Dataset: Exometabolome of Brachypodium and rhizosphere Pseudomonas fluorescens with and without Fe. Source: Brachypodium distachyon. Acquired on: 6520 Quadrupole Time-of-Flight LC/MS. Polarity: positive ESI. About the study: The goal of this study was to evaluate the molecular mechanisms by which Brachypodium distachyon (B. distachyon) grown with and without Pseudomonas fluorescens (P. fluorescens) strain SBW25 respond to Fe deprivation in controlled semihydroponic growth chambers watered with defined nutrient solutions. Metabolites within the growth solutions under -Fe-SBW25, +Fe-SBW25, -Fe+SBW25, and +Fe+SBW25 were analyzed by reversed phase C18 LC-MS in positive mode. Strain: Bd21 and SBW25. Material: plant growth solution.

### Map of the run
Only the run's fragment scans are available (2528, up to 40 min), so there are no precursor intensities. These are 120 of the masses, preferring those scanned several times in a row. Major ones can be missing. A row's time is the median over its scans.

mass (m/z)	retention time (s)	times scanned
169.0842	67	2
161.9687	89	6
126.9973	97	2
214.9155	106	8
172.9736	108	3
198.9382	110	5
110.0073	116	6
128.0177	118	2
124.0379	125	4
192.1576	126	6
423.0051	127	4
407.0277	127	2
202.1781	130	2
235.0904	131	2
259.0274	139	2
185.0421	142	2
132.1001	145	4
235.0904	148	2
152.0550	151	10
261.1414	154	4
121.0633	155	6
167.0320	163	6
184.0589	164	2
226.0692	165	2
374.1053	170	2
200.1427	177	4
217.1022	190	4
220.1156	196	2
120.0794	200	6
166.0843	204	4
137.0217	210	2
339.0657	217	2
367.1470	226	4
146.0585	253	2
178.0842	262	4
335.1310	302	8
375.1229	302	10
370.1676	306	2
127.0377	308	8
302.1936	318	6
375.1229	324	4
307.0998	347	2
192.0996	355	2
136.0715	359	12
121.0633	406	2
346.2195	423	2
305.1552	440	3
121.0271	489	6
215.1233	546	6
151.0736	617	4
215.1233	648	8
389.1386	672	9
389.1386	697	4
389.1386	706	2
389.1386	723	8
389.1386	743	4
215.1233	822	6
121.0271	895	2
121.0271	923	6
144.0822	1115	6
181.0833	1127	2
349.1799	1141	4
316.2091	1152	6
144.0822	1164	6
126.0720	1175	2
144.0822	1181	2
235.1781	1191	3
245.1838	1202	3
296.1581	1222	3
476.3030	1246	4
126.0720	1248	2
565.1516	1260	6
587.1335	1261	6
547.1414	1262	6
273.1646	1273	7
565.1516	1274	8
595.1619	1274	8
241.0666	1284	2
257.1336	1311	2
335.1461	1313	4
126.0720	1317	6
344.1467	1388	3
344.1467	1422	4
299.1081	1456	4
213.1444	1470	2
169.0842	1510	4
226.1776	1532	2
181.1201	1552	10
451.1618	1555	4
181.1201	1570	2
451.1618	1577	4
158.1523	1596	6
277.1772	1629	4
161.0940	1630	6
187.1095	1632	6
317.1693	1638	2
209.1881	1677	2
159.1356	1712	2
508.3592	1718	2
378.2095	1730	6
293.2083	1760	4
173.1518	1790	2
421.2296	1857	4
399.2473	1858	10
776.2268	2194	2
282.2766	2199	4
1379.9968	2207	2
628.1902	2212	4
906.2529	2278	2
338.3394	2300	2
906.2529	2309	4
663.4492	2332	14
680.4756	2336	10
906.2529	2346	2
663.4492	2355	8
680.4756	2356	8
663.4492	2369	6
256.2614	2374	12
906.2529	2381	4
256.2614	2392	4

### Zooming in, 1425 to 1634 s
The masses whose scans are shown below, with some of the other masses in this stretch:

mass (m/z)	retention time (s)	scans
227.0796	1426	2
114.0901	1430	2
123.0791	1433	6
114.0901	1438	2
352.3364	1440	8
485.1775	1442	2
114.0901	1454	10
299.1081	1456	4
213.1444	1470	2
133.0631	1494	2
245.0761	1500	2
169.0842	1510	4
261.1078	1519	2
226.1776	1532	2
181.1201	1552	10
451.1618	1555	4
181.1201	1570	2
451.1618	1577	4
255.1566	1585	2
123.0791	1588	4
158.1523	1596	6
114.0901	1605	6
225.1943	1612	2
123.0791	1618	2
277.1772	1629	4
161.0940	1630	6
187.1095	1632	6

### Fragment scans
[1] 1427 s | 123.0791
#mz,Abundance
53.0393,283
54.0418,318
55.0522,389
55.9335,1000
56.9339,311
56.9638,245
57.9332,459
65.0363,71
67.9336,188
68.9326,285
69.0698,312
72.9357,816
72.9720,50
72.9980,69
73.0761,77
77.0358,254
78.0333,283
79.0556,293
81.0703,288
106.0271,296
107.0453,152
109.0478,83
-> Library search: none. No formula scored well. Small ions: 81.0703 C6H9+, 78.0333 C5H4N+, 69.0698 C5H9+.

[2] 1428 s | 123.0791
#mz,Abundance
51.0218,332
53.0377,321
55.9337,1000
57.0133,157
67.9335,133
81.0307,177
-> Best ion formula, uncertain: C8H11O+. A better scan would help confirm this. Much of the strong signal is not assigned to this ion.

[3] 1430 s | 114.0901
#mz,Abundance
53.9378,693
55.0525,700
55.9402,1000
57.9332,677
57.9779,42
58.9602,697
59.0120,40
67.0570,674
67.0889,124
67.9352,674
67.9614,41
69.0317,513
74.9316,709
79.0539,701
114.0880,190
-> Composition C6H12NO+; not identified further. Much of the strong signal is not assigned to this ion.

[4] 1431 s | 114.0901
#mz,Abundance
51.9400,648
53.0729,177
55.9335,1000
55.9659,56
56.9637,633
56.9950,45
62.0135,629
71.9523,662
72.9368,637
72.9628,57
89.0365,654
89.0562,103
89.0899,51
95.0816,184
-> Composition C6H12NO+; not identified further. A better scan would help confirm this. Much of the strong signal is not assigned to this ion.

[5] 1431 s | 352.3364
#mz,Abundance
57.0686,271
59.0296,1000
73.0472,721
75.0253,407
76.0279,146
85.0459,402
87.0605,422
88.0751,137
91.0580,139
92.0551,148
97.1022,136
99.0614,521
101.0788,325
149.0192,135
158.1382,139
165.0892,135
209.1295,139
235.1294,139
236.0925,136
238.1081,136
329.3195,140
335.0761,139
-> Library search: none. No formula scored well. Small ions: 88.0751 C4H10NO+, 57.0686 C4H9+.

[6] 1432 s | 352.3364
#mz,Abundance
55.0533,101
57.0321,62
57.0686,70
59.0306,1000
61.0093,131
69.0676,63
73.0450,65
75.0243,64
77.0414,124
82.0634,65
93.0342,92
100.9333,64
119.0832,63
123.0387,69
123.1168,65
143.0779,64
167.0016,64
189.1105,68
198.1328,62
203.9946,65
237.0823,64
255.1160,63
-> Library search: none. No formula scored well. Small ions: 123.1168 C9H15+, 57.0686 C4H9+, 57.0321 C3H5O+, 55.0533 C4H7+.

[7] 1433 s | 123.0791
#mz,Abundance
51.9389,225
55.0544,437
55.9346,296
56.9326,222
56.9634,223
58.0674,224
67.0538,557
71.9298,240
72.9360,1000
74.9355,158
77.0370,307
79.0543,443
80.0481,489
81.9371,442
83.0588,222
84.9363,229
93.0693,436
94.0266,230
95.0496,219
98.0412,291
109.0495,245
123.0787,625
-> Best ion formula, uncertain: C8H11O+. Much of the strong signal is not assigned to this ion.

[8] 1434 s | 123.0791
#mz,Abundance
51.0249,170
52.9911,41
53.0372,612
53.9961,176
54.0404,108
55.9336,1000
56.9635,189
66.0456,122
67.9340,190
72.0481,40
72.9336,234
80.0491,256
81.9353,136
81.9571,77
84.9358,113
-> Composition C8H11O+; not identified further. A better scan would help confirm this. Much of the strong signal is not assigned to this ion.

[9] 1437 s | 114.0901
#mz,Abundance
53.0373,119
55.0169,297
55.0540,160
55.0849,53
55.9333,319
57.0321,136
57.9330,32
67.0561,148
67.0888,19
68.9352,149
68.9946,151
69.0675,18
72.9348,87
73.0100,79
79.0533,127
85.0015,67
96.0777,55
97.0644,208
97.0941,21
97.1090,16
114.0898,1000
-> Composition C6H12NO+; not identified further.

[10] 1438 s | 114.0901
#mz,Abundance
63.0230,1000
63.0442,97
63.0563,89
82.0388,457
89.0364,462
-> Best ion formula, uncertain: C6H12NO+. A better scan would help confirm this. Much of the strong signal is not assigned to this ion.

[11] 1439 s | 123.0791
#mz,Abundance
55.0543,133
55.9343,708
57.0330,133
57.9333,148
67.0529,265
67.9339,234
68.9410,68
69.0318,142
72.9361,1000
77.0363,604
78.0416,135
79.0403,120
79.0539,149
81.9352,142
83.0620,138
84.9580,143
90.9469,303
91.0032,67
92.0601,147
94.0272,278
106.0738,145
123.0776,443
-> Best ion formula, uncertain: C8H11O+. Much of the strong signal is not assigned to this ion.

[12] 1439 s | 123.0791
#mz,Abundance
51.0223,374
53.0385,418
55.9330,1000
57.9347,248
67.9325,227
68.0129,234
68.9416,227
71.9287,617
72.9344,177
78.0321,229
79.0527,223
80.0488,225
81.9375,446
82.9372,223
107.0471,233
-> Best ion formula, uncertain: C8H11O+. A better scan would help confirm this. Much of the strong signal is not assigned to this ion.

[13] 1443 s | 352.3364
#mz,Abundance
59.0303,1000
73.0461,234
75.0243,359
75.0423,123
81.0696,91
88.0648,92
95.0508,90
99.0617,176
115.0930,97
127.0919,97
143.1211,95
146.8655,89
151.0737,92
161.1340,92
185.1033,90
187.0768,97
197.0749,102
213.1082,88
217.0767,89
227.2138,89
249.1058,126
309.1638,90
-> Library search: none. No formula scored well. Small ions: 81.0696 C6H9+.

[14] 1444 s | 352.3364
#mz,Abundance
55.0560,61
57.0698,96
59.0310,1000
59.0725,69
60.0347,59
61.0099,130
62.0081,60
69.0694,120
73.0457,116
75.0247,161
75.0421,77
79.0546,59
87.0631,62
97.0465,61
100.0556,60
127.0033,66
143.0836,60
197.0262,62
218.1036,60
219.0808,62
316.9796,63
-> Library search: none. No formula scored well. Small ions: 143.0836 C11H11+, 79.0546 C6H7+, 69.0694 C5H9+, 57.0698 C4H9+.

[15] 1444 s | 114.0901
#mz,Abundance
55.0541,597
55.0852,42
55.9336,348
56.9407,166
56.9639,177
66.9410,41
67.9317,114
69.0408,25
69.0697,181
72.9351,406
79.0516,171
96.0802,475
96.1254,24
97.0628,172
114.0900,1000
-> Composition C6H12NO+; not identified further. A better scan would help confirm this.

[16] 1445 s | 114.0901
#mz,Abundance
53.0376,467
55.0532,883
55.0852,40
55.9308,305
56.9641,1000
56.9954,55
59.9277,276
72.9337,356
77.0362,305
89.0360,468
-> Composition C6H12NO+; not identified further. A better scan would help confirm this. Much of the strong signal is not assigned to this ion.

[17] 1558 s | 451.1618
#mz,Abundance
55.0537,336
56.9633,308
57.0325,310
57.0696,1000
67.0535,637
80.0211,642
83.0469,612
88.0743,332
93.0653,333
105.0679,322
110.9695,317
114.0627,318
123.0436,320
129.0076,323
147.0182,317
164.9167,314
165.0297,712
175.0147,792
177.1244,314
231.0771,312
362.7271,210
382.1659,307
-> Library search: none. No formula scored well. Small ions: 123.0436 C7H7O2+, 88.0743 C4H10NO+, 67.0535 C5H7+, 57.0696 C4H9+, 57.0325 C3H5O+, 55.0537 C4H7+.

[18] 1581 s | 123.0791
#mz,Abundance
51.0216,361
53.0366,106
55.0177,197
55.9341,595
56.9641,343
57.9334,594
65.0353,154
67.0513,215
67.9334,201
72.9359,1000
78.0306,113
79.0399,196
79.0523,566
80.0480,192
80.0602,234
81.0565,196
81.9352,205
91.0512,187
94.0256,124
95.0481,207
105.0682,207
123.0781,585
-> Ion C8H11O+, likely [M+H]+ of C8H10O; structure open. Much of the strong signal is not assigned to this ion.

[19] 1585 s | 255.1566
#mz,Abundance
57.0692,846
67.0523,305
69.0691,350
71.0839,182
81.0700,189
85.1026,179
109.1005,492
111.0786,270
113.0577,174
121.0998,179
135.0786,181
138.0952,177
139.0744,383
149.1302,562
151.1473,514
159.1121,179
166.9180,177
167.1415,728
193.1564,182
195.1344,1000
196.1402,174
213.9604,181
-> Best ion formula, uncertain: C14H23O4+. (p = 0.87).
Peak assignments: 57.0692 C4H9+; 69.0691 C5H9+; 71.0839 C5H11+; 81.0700 C6H9+; 109.1005 C8H13+; 111.0786 C7H11O+; 113.0577 C6H9O2+; 121.0998 C9H13+; 135.0786 C9H11O+; 139.0744 C8H11O2+; 149.1302 C11H17+; 151.1473 C11H19+; 167.1415 C11H19O+ loss of C3H4O3; 193.1564 C13H21O+ loss of CH2O3

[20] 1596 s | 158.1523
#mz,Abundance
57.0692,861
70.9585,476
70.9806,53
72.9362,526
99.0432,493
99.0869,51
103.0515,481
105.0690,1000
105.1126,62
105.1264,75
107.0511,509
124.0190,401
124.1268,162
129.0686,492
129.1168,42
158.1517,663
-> Best ion formula, uncertain: C9H20NO+. A better scan would help confirm this. Much of the strong signal is not assigned to this ion.

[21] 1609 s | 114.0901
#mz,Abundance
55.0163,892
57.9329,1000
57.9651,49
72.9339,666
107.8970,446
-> Best ion formula, uncertain: C6H12NO+. Much of the strong signal is not assigned to this ion.

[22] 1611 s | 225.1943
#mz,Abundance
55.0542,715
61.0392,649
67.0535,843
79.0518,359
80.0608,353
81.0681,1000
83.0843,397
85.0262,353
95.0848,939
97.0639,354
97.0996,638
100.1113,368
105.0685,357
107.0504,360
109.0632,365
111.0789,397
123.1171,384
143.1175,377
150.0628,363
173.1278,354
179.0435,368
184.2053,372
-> Best ion formula, uncertain: C13H25N2O+. (p = 0.66).
Possible structures for C13H24N2O [M+H]+ (probability): 0.32 Dicyclohexylurea, O=C(NC1CCCCC1)NC1CCCCC1; 0.68 none of these
Peak assignments: 55.0542 C4H7+; 67.0535 C5H7+; 81.0681 C6H9+; 83.0843 C6H11+; 95.0848 C7H11+; 97.0639 C6H9O+; 97.0996 C7H13+; 100.1113 C6H14N+; 105.0685 C8H9+; 109.0632 C7H9O+; 111.0789 C7H11O+; 143.1175 C7H15N2O+ loss of C6H10

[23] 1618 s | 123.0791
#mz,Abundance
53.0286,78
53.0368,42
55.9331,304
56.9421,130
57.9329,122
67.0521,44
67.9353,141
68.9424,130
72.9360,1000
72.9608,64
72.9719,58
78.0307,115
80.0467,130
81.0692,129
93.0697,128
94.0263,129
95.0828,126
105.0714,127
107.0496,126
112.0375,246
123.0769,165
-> Best ion formula, uncertain: C8H11O+. Much of the strong signal is not assigned to this ion.

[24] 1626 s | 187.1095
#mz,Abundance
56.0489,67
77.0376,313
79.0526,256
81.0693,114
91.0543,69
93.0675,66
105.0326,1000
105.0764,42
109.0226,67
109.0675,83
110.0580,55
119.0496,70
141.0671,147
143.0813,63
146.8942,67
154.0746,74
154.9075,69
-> Best ion formula, uncertain: C13H15O+. (p = 0.58).
Peak assignments: 77.0376 C6H5+; 79.0526 C6H7+; 81.0693 C6H9+; 91.0543 C7H7+ loss of C6H8O; 105.0326 C7H5O+ loss of C6H10

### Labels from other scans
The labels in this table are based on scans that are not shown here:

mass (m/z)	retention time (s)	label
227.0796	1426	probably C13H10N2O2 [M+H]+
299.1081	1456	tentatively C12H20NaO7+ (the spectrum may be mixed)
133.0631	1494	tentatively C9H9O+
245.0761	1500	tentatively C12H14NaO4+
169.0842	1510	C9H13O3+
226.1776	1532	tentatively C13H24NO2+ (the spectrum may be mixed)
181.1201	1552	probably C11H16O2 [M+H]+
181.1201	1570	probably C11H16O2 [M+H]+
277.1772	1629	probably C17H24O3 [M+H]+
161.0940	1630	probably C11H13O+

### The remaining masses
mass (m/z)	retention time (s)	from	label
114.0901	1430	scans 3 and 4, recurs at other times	probably C6H12NO+ (the spectrum may be mixed) (perhaps background, or a peak's tail)
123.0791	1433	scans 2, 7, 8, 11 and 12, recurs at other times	tentatively C8H11O+ (the spectrum may be mixed) (perhaps background, or a peak's tail)
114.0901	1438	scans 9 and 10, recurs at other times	probably C6H12NO+ (perhaps background, or a peak's tail)
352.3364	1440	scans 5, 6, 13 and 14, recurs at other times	unknown (perhaps background, or a peak's tail)
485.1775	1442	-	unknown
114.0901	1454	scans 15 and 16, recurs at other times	probably C6H12NO+ (perhaps background, or a peak's tail)
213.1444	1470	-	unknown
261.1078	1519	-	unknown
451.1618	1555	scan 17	unknown
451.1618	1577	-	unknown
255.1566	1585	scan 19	tentatively C14H23O4+
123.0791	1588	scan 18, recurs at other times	probably C8H10O [M+H]+ (the spectrum may be mixed) (perhaps background, or a peak's tail)
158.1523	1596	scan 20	tentatively C9H20NO+ (the spectrum may be mixed)
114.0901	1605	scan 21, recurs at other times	tentatively C6H12NO+ (the spectrum may be mixed) (perhaps background, or a peak's tail)
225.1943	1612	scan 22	tentatively C13H25N2O+
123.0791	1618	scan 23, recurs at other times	tentatively C8H11O+ (the spectrum may be mixed) (perhaps background, or a peak's tail)
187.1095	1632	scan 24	tentatively C13H15O+